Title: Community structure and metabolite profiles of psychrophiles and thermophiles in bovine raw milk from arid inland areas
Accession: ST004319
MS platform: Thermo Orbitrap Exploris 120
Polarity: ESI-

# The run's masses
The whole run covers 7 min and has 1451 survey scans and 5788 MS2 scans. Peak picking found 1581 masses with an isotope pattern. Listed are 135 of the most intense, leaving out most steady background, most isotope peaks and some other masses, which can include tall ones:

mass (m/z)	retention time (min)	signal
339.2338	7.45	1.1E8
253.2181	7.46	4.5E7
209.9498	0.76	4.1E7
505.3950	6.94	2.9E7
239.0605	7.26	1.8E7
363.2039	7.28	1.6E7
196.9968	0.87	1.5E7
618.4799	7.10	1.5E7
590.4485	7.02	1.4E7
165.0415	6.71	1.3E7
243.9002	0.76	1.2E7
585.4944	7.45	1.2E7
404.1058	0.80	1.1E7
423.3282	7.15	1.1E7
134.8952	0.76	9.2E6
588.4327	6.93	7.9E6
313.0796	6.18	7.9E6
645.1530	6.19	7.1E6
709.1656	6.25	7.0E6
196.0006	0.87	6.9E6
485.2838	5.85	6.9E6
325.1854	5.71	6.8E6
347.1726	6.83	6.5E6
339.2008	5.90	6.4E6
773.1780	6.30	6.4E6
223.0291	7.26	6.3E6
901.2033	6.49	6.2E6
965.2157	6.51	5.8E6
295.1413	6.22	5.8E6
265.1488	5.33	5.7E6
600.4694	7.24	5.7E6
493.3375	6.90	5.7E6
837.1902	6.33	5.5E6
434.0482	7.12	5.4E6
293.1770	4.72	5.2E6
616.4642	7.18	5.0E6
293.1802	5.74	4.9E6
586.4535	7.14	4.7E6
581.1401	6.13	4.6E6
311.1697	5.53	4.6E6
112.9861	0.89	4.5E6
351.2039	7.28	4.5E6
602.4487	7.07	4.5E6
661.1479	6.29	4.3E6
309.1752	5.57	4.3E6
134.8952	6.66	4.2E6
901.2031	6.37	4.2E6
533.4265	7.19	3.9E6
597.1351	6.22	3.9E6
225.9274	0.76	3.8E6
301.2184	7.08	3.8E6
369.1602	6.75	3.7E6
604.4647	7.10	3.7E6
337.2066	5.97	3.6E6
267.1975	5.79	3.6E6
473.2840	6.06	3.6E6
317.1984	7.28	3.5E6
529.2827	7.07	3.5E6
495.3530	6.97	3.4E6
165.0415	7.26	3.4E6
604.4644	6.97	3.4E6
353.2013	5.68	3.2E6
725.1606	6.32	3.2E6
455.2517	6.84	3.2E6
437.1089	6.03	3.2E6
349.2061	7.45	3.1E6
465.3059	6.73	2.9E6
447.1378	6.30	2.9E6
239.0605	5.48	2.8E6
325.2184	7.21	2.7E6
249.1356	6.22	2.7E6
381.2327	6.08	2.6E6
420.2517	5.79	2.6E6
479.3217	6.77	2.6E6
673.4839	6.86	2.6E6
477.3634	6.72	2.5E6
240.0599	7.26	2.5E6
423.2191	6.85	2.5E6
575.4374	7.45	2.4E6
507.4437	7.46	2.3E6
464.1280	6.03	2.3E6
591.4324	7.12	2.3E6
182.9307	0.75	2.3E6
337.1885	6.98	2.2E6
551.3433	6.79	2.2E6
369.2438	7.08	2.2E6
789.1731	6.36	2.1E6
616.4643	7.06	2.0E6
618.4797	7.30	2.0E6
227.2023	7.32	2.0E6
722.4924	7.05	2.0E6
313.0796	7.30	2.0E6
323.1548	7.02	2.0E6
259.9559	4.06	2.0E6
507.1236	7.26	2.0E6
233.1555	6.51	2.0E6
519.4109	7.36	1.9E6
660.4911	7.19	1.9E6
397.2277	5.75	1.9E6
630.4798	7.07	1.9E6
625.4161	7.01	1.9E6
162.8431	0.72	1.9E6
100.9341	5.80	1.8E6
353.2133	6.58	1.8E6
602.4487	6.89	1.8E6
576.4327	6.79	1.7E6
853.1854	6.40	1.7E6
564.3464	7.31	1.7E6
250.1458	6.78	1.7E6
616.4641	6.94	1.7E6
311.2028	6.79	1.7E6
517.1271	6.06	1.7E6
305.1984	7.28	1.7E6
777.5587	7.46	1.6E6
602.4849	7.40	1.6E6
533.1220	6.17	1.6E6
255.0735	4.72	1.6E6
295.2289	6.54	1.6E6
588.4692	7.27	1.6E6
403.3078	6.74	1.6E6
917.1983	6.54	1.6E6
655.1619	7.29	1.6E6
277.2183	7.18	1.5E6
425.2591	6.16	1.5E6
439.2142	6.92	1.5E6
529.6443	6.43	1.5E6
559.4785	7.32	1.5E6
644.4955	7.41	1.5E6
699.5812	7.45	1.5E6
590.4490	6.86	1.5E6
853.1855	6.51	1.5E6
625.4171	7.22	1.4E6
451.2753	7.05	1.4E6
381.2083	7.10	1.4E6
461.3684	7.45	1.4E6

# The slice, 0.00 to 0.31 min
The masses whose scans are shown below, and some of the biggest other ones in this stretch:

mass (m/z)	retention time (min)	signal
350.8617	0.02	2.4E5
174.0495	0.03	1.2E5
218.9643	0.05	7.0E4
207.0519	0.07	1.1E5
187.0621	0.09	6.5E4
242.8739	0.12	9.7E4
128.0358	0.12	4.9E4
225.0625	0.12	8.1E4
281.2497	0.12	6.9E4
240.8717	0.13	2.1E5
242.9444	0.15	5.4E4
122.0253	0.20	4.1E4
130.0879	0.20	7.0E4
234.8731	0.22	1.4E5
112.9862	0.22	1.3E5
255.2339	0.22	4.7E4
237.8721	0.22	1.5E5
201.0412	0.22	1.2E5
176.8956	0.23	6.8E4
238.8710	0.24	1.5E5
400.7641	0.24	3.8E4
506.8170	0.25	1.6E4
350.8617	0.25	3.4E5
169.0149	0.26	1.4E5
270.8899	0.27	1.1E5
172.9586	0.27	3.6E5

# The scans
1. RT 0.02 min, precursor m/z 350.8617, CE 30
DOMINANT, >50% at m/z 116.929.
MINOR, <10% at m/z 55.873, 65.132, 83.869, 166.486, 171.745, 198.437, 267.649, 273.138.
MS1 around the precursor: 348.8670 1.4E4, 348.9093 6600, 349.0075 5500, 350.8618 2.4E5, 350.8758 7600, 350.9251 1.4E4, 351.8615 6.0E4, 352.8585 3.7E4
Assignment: Likely inorganic or metal-containing ion. A better scan would help confirm this.

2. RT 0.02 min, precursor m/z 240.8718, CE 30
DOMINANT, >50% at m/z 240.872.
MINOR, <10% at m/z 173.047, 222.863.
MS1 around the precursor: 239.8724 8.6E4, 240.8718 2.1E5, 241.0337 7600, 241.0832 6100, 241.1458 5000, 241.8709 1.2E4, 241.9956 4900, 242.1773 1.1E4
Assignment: Likely inorganic or metal-containing ion. A better scan would help confirm this.

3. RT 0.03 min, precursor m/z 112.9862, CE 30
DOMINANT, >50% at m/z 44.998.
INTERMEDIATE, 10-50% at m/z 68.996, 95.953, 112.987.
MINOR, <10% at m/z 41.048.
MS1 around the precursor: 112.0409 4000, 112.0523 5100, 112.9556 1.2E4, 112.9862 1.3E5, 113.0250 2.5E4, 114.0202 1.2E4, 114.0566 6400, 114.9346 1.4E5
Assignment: Composition C2F3O2-; not identified further. Much of the strong signal is not assigned to this ion.

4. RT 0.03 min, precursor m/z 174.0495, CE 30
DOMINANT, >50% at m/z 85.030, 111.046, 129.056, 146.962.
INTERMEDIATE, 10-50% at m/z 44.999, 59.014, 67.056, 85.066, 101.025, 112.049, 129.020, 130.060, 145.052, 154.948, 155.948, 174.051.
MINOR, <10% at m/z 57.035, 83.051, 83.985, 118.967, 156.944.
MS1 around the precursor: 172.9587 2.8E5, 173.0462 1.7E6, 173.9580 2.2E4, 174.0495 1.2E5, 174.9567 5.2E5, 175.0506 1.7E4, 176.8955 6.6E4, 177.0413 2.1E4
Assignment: Likely formula C7H10O5 ([M-H]-, ion C7H9O5-). What was isolated is the M+1 isotope of that ion.

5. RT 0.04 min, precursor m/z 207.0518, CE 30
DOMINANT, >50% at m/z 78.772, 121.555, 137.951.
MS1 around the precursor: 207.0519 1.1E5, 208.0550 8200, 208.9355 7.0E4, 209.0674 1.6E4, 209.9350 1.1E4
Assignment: Composition C7H11O7-; not identified further. A better scan would help confirm this. Much of the strong signal is not assigned to this ion.

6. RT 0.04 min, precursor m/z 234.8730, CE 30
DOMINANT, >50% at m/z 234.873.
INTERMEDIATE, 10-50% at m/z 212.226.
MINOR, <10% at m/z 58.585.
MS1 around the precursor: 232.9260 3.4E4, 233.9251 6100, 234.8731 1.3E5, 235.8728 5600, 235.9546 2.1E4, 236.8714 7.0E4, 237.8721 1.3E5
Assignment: Likely inorganic or metal-containing ion. A better scan would help confirm this.

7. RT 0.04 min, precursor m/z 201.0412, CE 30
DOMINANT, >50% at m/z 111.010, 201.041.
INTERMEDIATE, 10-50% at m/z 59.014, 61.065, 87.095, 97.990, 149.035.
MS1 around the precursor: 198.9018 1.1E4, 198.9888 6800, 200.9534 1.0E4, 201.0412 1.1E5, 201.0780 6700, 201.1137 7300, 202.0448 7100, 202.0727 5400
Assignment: Ion formula probably C8H9O6-.
Structure candidates for C8H10O6 [M-H]-, most likely first:
  0.20 2-(1,2-dihydroxypropyl)-1,3-dioxepine-4,7-dione, CC(O)C(O)C1OC(=O)C=CC(=O)O1
  0.09 [5-(2-hydroxyethyl)-2-oxo-1,3-dioxol-4-yl]methyl acetate, CC(=O)OCc1oc(=O)oc1CCO
  0.08 CC(=O)OC1C=COC(C(=O)O)C1O
  0.05 2-[2-(2-ethoxy-2-oxoethyl)-3-oxooxiran-2-yl]acetic acid, CCOC(=O)CC1(CC(=O)O)OC1=O
  0.58 something else
Peak formulas, by exact mass:
  m/z 201.041 C8H9O6- (precursor)
  m/z 111.010 C5H3O3-
  m/z 59.014 C2H3O2-

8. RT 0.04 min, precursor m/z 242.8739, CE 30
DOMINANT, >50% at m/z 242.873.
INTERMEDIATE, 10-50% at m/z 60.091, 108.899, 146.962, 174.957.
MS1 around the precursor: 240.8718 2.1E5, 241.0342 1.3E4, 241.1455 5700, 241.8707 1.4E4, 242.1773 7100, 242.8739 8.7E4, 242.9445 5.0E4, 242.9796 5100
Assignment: Likely inorganic or metal-containing ion.

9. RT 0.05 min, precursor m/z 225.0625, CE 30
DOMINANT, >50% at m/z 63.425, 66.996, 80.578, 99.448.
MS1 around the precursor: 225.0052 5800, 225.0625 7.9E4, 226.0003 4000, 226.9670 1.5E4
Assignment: Ion formula probably C7H13O8-. A better scan would help confirm this. Much of the strong signal is not assigned to this ion.

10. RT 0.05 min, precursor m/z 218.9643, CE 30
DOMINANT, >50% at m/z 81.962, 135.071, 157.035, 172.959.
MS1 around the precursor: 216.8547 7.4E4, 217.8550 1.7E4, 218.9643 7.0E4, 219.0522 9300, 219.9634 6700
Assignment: Likely inorganic or metal-containing ion. A better scan would help confirm this.

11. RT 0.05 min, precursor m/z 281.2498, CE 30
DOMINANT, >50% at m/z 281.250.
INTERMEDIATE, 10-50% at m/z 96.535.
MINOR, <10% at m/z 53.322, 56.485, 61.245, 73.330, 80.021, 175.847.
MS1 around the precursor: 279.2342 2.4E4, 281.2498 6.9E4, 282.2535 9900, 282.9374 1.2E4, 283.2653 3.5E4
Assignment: Composition C18H33O2-; not identified further. A better scan would help confirm this.

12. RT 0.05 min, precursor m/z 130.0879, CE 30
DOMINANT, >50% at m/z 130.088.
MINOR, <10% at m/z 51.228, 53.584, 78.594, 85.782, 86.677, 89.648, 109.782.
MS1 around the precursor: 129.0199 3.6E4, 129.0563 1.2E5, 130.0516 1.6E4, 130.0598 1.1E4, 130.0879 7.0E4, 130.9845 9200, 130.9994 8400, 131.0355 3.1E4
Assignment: Composition C6H12NO2-; not identified further. A better scan would help confirm this.

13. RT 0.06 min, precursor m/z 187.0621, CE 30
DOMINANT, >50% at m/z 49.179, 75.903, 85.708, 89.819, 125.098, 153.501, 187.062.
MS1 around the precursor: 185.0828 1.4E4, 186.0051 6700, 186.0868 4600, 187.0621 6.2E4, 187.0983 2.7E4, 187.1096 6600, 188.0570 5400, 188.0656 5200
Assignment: Composition C8H11O5-; not identified further. A better scan would help confirm this. Much of the strong signal is not assigned to this ion.

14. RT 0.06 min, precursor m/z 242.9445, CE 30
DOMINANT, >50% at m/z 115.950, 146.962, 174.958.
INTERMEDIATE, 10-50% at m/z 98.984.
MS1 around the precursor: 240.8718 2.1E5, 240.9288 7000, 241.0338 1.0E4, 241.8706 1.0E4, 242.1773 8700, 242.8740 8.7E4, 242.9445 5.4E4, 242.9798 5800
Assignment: Likely inorganic or metal-containing ion. The spectrum may be mixed.

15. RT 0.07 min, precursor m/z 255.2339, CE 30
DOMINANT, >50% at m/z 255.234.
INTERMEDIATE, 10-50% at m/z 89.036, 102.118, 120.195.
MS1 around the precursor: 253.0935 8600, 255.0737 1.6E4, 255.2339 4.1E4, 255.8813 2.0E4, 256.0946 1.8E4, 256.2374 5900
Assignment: Ion formula probably C16H31O2-. A better scan would help confirm this.

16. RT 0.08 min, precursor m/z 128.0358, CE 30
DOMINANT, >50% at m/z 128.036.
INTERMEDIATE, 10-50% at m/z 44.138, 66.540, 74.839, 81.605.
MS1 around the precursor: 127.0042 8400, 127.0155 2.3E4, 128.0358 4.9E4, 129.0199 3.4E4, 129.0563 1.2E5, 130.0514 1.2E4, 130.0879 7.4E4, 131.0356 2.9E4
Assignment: Composition C5H6NO3-; not identified further. A better scan would help confirm this.

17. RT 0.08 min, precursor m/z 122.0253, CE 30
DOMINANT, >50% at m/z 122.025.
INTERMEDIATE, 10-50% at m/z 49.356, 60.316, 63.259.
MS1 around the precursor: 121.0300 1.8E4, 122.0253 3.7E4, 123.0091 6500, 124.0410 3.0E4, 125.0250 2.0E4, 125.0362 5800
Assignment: Composition C6H4NO2-; not identified further. A better scan would help confirm this.

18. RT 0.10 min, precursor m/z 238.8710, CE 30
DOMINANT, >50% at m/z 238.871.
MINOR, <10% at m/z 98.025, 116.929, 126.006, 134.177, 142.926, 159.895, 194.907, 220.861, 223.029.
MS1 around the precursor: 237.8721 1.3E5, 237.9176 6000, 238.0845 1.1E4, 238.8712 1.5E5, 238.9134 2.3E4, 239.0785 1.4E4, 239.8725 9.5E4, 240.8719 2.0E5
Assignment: Likely inorganic or metal-containing ion.

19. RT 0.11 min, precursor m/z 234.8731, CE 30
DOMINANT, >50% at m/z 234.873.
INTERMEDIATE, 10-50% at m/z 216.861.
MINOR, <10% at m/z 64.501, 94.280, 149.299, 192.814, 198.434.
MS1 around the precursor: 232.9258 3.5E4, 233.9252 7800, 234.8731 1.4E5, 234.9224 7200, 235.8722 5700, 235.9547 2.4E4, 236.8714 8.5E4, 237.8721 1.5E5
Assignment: Likely inorganic or metal-containing ion. A better scan would help confirm this.

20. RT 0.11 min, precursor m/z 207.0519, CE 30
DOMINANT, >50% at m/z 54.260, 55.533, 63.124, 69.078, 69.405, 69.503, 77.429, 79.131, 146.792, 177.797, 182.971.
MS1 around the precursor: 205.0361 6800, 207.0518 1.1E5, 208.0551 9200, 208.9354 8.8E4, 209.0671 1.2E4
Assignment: Ion formula probably C7H11O7-. Much of the strong signal is not assigned to this ion.

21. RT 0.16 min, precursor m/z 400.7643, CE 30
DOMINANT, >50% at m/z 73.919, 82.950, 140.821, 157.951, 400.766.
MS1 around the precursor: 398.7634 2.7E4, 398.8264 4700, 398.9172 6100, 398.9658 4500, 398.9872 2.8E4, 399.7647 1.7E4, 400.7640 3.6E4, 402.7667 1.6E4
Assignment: Likely inorganic or metal-containing ion.

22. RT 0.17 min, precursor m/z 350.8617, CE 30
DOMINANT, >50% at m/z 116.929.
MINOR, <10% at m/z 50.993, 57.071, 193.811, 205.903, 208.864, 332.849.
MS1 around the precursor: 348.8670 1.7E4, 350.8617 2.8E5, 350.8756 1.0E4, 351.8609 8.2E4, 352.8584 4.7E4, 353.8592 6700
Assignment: Likely inorganic or metal-containing ion.

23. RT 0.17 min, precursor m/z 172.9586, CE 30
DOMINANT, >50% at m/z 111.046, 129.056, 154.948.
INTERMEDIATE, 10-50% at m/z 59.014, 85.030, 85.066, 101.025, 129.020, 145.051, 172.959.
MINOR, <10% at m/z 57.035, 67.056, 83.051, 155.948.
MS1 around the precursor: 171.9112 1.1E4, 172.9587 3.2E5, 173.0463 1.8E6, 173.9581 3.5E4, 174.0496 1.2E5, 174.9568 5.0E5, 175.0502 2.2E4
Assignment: Precursor loses H2O to 154.948. The spectrum may be mixed.

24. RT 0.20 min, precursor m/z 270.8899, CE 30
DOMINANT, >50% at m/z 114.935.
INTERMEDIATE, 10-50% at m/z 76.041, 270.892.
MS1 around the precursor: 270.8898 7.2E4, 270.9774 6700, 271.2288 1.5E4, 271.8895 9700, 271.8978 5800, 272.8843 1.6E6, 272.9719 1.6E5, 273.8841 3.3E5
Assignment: Likely inorganic or metal-containing ion. A better scan would help confirm this.

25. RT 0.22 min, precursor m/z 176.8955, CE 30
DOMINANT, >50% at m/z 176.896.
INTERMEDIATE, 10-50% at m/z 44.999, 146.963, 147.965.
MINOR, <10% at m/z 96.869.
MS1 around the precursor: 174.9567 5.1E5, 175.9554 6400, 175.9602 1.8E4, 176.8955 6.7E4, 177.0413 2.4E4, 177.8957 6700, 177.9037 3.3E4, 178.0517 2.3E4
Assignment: Likely inorganic or metal-containing ion.

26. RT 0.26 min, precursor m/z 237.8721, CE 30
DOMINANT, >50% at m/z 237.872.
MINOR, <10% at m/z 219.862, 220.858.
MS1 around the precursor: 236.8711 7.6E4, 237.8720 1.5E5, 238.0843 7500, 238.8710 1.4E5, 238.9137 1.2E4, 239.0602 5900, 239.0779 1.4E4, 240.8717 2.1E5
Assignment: Likely inorganic or metal-containing ion. A better scan would help confirm this.

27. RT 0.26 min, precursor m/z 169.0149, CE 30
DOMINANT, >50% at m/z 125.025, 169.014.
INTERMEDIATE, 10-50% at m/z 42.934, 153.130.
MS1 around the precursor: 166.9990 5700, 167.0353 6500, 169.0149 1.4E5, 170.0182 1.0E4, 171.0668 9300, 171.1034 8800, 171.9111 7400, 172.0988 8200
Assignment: Likely formula C7H6O5 ([M-H]-, ion C7H5O5-).
Structure candidates for C7H6O5 [M-H]-, most likely first:
  0.11 3,4-dihydroxy-5-oxocyclohexa-1,3-diene-1-carboxylic acid, O=C(O)C1=CC(O)=C(O)C(=O)C1
  0.04 Phloroglucinol carboxylic acid, O=C(O)c1c(O)cc(O)cc1O
  0.85 something else
Peak formulas, by exact mass:
  m/z 169.014 C7H5O5- (precursor)
  m/z 125.025 C6H5O3-

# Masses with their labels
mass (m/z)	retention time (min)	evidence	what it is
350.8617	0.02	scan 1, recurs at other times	probably an inorganic or metal-containing ion (perhaps background, or a peak's tail)
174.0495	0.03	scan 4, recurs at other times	perhaps an isotope peak of C7H9O5- (perhaps background, or a peak's tail)
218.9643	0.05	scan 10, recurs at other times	probably an inorganic or metal-containing ion (perhaps background, or a peak's tail)
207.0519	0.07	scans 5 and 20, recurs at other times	probably C7H11O7- (the spectrum may be mixed) (perhaps background, or a peak's tail)
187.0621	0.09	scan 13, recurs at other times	probably C8H11O5- (the spectrum may be mixed) (perhaps background, or a peak's tail)
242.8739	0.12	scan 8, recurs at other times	probably an inorganic or metal-containing ion (perhaps background, or a peak's tail)
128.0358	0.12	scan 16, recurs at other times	probably C5H6NO3- (perhaps background, or a peak's tail)
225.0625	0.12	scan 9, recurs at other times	tentatively C7H13O8- (the spectrum may be mixed) (perhaps background, or a peak's tail)
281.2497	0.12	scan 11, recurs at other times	probably C18H33O2- (perhaps background, or a peak's tail)
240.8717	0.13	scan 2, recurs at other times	probably an inorganic or metal-containing ion (perhaps background, or a peak's tail)
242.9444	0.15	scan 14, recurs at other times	probably an inorganic or metal-containing ion (perhaps background, or a peak's tail)
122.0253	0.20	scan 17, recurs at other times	probably C6H4NO2- (perhaps background, or a peak's tail)
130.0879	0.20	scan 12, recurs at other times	probably C6H12NO2- (perhaps background, or a peak's tail)
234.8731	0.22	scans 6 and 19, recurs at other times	probably an inorganic or metal-containing ion (perhaps background, or a peak's tail)
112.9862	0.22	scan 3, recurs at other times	probably C2F3O2- (the spectrum may be mixed) (perhaps background, or a peak's tail)
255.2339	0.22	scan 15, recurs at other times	tentatively C16H31O2- (perhaps background, or a peak's tail)
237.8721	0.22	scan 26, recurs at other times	probably an inorganic or metal-containing ion (perhaps background, or a peak's tail)
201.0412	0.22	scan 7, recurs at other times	tentatively C8H9O6- (perhaps background, or a peak's tail)
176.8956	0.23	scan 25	probably an inorganic or metal-containing ion
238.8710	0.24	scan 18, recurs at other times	probably an inorganic or metal-containing ion (perhaps background, or a peak's tail)
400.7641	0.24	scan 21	probably an inorganic or metal-containing ion
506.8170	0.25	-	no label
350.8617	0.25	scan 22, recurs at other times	probably an inorganic or metal-containing ion (perhaps background, or a peak's tail)
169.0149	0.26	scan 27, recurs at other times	probably C7H6O5 [M-H]- (perhaps background, or a peak's tail)
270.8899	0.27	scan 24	probably an inorganic or metal-containing ion
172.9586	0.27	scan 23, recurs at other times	no label (perhaps background, or a peak's tail)